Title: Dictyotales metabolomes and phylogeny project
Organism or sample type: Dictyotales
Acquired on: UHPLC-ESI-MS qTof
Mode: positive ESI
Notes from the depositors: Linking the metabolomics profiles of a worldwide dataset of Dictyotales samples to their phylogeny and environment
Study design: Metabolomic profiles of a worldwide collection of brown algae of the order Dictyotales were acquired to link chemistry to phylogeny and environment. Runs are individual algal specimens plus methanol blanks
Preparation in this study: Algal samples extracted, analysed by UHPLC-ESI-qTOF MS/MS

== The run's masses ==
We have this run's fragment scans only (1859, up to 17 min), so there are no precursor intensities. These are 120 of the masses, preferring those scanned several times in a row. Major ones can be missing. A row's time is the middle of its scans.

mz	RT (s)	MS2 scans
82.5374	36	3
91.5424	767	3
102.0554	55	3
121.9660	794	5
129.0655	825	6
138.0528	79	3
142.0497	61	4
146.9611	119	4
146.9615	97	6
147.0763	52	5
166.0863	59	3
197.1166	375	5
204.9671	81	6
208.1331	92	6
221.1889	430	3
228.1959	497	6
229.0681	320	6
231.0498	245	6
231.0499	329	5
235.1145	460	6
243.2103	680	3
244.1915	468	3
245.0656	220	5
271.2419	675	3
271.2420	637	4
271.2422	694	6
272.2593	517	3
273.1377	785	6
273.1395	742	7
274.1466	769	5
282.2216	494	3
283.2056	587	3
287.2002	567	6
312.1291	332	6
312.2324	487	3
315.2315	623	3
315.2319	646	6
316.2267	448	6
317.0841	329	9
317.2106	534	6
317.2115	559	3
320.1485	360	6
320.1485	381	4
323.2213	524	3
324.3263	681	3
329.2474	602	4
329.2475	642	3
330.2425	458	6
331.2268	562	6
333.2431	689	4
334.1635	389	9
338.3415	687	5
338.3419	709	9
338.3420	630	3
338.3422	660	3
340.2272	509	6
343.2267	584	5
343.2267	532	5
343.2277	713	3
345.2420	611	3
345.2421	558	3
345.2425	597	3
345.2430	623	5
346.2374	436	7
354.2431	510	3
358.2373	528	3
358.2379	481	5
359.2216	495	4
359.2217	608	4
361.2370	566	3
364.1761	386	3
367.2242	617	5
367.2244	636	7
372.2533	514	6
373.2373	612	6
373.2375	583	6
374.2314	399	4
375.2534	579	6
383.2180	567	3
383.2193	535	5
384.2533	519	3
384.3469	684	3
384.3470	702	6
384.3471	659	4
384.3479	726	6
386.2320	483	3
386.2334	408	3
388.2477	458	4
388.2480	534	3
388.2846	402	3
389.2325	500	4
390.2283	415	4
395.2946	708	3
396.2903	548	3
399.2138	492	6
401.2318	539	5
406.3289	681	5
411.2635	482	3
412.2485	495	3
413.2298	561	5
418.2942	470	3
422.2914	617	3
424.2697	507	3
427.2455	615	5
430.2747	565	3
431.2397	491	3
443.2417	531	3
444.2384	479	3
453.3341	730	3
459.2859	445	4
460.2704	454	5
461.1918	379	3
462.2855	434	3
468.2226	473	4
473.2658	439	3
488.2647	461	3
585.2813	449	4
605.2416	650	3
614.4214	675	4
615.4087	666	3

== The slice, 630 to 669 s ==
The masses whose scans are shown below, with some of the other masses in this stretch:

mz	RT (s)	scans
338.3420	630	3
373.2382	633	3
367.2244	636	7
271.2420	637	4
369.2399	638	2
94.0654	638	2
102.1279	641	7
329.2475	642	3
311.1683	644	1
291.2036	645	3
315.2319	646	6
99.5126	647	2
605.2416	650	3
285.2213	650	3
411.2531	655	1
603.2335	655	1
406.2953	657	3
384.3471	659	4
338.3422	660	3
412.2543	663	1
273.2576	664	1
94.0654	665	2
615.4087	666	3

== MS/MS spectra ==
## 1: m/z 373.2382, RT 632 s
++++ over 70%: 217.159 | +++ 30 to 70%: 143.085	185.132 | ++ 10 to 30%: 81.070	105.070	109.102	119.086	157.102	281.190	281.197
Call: Ion formula C23H33O4+; adduct and structure open.
Assigned peaks: 281.190: C20H25O+; 217.159: C15H21O+; 185.132: C14H17+; 157.102: C12H13+; 143.085: C11H11+; 119.086: C9H11+; 109.102: C8H13+; 105.070: C8H9+; 81.070: C6H9+

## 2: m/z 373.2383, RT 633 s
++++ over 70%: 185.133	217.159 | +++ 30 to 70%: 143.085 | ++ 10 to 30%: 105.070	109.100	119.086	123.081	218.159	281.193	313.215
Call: Ion formula C23H33O4+; adduct and structure open.
Assigned peaks: 313.215: C21H29O2+; 217.159: C15H21O+; 185.133: C14H17+; 143.085: C11H11+; 123.081: C8H11O+; 119.086: C9H11+; 109.100: C8H13+; 105.070: C8H9+

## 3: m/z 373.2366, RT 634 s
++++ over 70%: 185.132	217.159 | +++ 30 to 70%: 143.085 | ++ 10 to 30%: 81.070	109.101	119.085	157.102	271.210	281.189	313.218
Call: Ion formula C23H33O4+; adduct and structure open.
Assigned peaks: 281.189: C20H25O+; 217.159: C15H21O+; 185.132: C14H17+; 143.085: C11H11+; 119.085: C9H11+; 109.101: C8H13+; 81.070: C6H9+

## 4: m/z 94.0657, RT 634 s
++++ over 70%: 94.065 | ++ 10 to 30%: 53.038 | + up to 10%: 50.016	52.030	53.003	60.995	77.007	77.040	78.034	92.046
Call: Ion formula C6H8N+; adduct and structure open.
Assigned peaks: 94.065: precursor; 78.034: C5H4N+; 53.038: C4H5+; 50.016: C4H2+•

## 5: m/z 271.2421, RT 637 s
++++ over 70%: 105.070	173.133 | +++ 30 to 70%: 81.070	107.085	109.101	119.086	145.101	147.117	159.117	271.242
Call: Ion formula C20H31+; adduct and structure open.
Assigned peaks: 271.242: precursor; 173.133: C13H17+; 159.117: C12H15+; 147.117: C11H15+; 145.101: C11H13+; 119.086: C9H11+; 109.101: C8H13+; 107.085: C8H11+; 105.070: C8H9+; 81.070: C6H9+

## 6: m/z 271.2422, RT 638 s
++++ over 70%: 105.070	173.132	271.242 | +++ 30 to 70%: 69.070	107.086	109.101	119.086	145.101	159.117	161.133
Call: Ion formula C20H31+; adduct and structure open.
Assigned peaks: 271.242: precursor; 173.132: C13H17+; 161.133: C12H17+; 159.117: C12H15+; 145.101: C11H13+; 119.086: C9H11+; 109.101: C8H13+; 107.086: C8H11+; 105.070: C8H9+; 69.070: C5H9+

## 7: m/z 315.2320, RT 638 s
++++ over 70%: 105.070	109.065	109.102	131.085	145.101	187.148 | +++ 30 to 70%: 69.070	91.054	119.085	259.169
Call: Ion formula C21H31O2+; adduct and structure open.
Assigned peaks: 259.169: C17H23O2+; 187.148: C14H19+; 145.101: C11H13+; 131.085: C10H11+; 119.085: C9H11+; 109.102: C8H13+; 109.065: C7H9O+; 105.070: C8H9+; 91.054: C7H7+; 69.070: C5H9+

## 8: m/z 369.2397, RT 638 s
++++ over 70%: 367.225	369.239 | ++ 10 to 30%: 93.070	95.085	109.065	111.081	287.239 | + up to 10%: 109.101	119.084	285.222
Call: Ion C22H34NaO3+, likely [M+Na]+ of C22H34O3; structure open.

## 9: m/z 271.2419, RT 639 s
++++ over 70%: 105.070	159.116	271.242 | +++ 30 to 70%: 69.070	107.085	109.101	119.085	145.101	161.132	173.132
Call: Ion formula C20H31+; adduct and structure open.
Assigned peaks: 271.242: precursor; 173.132: C13H17+; 161.132: C12H17+; 159.116: C12H15+; 145.101: C11H13+; 119.085: C9H11+; 109.101: C8H13+; 107.085: C8H11+; 105.070: C8H9+; 69.070: C5H9+

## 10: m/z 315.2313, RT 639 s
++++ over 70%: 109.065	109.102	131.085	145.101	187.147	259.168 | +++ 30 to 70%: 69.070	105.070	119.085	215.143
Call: Ion formula C21H31O2+; adduct and structure open.
Assigned peaks: 259.168: C17H23O2+; 215.143: C15H19O+; 187.147: C14H19+; 145.101: C11H13+; 131.085: C10H11+; 119.085: C9H11+; 109.102: C8H13+; 109.065: C7H9O+; 105.070: C8H9+; 69.070: C5H9+

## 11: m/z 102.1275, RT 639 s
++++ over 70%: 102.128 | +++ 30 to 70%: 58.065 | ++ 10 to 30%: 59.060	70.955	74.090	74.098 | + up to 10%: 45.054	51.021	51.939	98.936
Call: Ion C6H16N+, likely [M+H]+ of C6H15N; structure open.

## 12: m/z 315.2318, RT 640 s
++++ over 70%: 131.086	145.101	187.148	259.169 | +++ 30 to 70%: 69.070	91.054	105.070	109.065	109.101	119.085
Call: Ion formula C21H31O2+; adduct and structure open.
Assigned peaks: 259.169: C17H23O2+; 187.148: C14H19+; 145.101: C11H13+; 131.086: C10H11+; 119.085: C9H11+; 109.101: C8H13+; 109.065: C7H9O+; 105.070: C8H9+; 91.054: C7H7+; 69.070: C5H9+

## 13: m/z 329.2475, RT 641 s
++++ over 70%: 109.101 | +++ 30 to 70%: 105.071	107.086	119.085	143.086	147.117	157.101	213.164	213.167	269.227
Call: Ion formula C22H33O2+; adduct and structure open.
Assigned peaks: 269.227: C20H29+; 213.164: C16H21+; 157.101: C12H13+; 147.117: C11H15+; 143.086: C11H11+; 119.085: C9H11+; 109.101: C8H13+; 107.086: C8H11+

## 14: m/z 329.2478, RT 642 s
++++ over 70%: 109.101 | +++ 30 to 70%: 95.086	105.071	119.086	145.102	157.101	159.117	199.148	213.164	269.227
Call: Ion formula C22H33O2+; adduct and structure open.
Assigned peaks: 269.227: C20H29+; 213.164: C16H21+; 199.148: C15H19+; 159.117: C12H15+; 157.101: C12H13+; 145.102: C11H13+; 119.086: C9H11+; 109.101: C8H13+; 105.071: C8H9+; 95.086: C7H11+

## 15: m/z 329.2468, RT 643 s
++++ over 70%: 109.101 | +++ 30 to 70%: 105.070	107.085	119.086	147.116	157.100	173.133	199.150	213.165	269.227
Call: Ion formula C22H33O2+; adduct and structure open.
Assigned peaks: 269.227: C20H29+; 213.165: C16H21+; 173.133: C13H17+; 147.116: C11H15+; 119.086: C9H11+; 109.101: C8H13+; 107.085: C8H11+; 105.070: C8H9+

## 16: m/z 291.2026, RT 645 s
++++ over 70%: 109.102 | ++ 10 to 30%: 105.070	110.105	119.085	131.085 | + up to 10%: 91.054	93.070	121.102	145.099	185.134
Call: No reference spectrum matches. Formula: undetermined. Small ions: 93.070 C7H9+, 91.054 C7H7+.

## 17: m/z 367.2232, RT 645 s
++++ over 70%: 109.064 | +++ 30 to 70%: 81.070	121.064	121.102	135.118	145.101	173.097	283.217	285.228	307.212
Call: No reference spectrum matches. Formula: undetermined. Small ions: 145.101 C11H13+, 81.070 C6H9+.

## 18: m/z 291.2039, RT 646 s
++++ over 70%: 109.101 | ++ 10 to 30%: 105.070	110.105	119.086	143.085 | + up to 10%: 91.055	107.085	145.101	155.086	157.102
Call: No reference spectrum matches. Formula: undetermined. Small ions: 109.101 C8H13+, 107.085 C8H11+.

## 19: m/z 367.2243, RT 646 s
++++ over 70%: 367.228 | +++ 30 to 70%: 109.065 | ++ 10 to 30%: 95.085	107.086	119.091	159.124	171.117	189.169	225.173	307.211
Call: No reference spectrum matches. Formula: undetermined. Small ions: 171.117 C13H15+, 107.086 C8H11+, 95.085 C7H11+.

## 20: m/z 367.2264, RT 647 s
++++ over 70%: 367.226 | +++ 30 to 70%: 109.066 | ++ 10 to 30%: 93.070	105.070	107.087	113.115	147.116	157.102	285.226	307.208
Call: Tentative composition C24H31O3+.

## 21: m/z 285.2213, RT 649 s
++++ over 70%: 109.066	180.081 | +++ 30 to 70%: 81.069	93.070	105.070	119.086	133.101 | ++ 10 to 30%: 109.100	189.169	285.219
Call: Tentative composition C20H29O+.

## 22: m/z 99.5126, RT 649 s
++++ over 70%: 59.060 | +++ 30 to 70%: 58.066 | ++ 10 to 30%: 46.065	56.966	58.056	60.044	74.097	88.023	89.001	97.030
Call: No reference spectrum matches. Formula: undetermined.

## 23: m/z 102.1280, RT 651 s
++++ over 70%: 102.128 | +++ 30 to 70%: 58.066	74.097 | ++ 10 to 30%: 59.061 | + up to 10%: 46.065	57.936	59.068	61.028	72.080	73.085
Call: [M+H]+ of C6H15N; best candidate, uncertain: Triethylamine, CCN(CC)CC. Likely class: Organonitrogen compounds. A better scan would help confirm this.
Ranked candidates for C6H15N [M+H]+: Triethylamine, CCN(CC)CC (63%); something else (37%)
Assigned peaks: 102.128: precursor; 74.097: C4H12N+; 72.080: C4H10N+; 58.066: C3H8N+; 46.065: C2H8N+

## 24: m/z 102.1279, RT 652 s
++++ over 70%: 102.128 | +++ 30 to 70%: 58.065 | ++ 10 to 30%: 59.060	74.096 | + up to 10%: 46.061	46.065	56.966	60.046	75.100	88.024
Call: [M+H]+ of C6H15N; best candidate, uncertain: Triethylamine, CCN(CC)CC. A better scan would help confirm this.
Ranked candidates for C6H15N [M+H]+: Triethylamine, CCN(CC)CC (63%); something else (37%)
Assigned peaks: 102.128: precursor; 74.096: C4H12N+; 58.065: C3H8N+; 46.065: C2H8N+

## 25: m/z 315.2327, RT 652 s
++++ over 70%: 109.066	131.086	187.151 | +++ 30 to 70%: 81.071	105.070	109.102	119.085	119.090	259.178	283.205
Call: Ion formula C21H31O2+; adduct and structure open.

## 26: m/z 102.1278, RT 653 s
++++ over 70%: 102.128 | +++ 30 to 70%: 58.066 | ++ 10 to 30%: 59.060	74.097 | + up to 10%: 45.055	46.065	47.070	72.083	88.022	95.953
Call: [M+H]+ of C6H15N; best candidate, uncertain: Triethylamine, CCN(CC)CC. A better scan would help confirm this.
Ranked candidates for C6H15N [M+H]+: Triethylamine, CCN(CC)CC (63%); something else (37%)
Assigned peaks: 102.128: precursor; 74.097: C4H12N+; 58.066: C3H8N+; 46.065: C2H8N+

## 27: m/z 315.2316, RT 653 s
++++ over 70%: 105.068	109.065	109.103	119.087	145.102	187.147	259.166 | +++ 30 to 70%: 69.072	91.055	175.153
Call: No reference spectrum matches. Formula: undetermined. Small ions: 109.065 C7H9O+, 91.055 C7H7+.

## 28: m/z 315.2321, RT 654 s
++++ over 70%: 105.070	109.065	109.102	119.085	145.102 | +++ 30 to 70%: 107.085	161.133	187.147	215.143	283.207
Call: Ion formula C21H31O2+; adduct and structure open.

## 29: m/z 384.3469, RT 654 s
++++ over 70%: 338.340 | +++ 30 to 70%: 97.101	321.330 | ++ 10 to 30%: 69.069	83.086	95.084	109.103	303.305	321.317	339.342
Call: Ion formula C23H46NO3+; adduct and structure open.
Assigned peaks: 338.340: C22H44NO+; 303.305: C22H39+; 97.101: C7H13+; 83.086: C6H11+; 69.069: C5H9+

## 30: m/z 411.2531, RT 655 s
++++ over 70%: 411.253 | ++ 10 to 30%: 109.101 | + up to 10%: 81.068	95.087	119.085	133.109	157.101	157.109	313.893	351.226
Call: Tentative composition C26H35O4+.

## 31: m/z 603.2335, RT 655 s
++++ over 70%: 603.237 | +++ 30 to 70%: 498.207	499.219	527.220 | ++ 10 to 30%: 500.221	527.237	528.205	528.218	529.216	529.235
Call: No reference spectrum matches. Formula: undetermined. Losses from the precursor: C2H2O3 to 529.235.

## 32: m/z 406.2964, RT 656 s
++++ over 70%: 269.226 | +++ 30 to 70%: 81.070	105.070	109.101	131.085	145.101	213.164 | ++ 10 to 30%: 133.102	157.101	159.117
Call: Ion C24H40NO4+, likely [M+NH4]+ of C24H36O4; structure open. Likely class: Prenol lipids.
Assigned peaks: 269.226: C20H29+; 213.164: C16H21+; 159.117: C12H15+; 157.101: C12H13+; 145.101: C11H13+; 133.102: C10H13+; 131.085: C10H11+; 109.101: C8H13+; 105.070: C8H9+; 81.070: C6H9+

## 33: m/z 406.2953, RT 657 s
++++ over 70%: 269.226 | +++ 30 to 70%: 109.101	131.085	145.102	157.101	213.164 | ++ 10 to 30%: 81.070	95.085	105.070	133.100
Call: Ion C24H40NO4+, likely [M+NH4]+ of C24H36O4; structure open.
Assigned peaks: 269.226: C20H29+; 213.164: C16H21+; 157.101: C12H13+; 145.102: C11H13+; 133.100: C10H13+; 131.085: C10H11+; 109.101: C8H13+; 105.070: C8H9+; 95.085: C7H11+; 81.070: C6H9+

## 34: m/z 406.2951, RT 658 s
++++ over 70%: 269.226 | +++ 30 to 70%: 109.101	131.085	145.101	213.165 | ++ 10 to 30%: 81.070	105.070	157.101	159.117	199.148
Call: Ion C24H40NO4+, likely [M+NH4]+ of C24H36O4; structure open.
Assigned peaks: 269.226: C20H29+; 199.148: C15H19+; 159.117: C12H15+; 157.101: C12H13+; 145.101: C11H13+; 131.085: C10H11+; 109.101: C8H13+; 105.070: C8H9+; 81.070: C6H9+

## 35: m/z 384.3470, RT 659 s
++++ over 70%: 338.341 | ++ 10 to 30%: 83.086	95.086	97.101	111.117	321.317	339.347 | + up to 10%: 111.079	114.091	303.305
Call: Ion C23H46NO3+, likely [M+H]+ of C23H45NO3; structure open.
Ranked candidates for C23H45NO3 [M+H]+: 23-amino-23-oxotricosanoic acid, NC(=O)CCCCCCCCCCCCCCCCCCCCCC(=O)O (9%); 2-amino-8-oxotricosanoic acid, CCCCCCCCCCCCCCCC(=O)CCCCCC(N)C(=O)O (5%); something else (86%)
Assigned peaks: 338.341: C22H44NO+; 321.317: C22H41O+; 303.305: C22H39+; 114.091: C6H12NO+; 111.117: C8H15+; 111.079: C7H11O+; 97.101: C7H13+; 95.086: C7H11+; 83.086: C6H11+

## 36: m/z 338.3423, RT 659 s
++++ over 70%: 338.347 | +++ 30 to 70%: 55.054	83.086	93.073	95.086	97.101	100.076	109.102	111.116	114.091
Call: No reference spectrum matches. Formula candidates: C22H44NO+ 0.69. Top candidate: [M+H]+ of C22H43NO. If C22H44NO+: fragments: 114.091 C6H12NO+, 111.116 C8H15+, 109.102 C8H13+, 100.076 C5H10NO+, 97.101 C7H13+, 95.086 C7H11+, 83.086 C6H11+, 55.054 C4H7+.

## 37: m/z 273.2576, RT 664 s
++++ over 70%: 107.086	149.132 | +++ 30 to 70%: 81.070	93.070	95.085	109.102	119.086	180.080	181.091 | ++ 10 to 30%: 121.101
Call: Ion formula C20H33+; adduct and structure open.
Assigned peaks: 149.132: C11H17+; 121.101: C9H13+; 119.086: C9H11+; 109.102: C8H13+; 107.086: C8H11+; 95.085: C7H11+; 93.070: C7H9+; 81.070: C6H9+

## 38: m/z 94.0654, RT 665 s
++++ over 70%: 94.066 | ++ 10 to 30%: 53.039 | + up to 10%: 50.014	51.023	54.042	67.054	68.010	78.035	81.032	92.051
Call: Ion formula C6H8N+; adduct and structure open. A better scan would help confirm this.
Assigned peaks: 94.066: precursor; 67.054: C5H7+; 53.039: C4H5+; 51.023: C4H3+

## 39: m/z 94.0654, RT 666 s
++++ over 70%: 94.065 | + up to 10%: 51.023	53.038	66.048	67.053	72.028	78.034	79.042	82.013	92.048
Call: Ion formula C6H8N+; adduct and structure open. A better scan would help confirm this.

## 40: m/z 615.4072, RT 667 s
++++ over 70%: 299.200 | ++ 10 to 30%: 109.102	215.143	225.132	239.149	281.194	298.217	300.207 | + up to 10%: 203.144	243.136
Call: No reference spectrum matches. Formula: undetermined. Small ions: 109.102 C8H13+.

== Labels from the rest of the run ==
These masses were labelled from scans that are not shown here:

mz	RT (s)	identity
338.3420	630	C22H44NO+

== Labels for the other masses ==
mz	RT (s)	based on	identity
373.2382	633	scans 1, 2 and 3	C23H33O4+
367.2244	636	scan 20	tentatively C24H31O3+
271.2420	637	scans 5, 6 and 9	C20H31+
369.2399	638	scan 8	probably C22H34O3 [M+Na]+
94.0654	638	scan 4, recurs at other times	C6H8N+ (perhaps background, or a peak's tail)
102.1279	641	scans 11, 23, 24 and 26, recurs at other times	tentatively Triethylamine, C6H15N [M+H]+, usually a lab contaminant (perhaps background, or a peak's tail)
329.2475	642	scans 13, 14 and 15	C22H33O2+
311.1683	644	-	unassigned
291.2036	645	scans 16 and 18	unassigned
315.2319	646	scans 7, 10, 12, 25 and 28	C21H31O2+
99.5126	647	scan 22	unassigned
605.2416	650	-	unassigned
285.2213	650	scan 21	tentatively C20H29O+
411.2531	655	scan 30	tentatively C26H35O4+
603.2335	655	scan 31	unassigned
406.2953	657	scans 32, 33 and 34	probably C24H36O4 [M+NH4]+
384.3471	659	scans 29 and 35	probably C23H45NO3 [M+H]+
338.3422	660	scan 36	unassigned
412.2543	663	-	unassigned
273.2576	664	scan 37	C20H33+
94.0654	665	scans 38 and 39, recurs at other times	probably C6H8N+ (perhaps background, or a peak's tail)
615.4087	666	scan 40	unassigned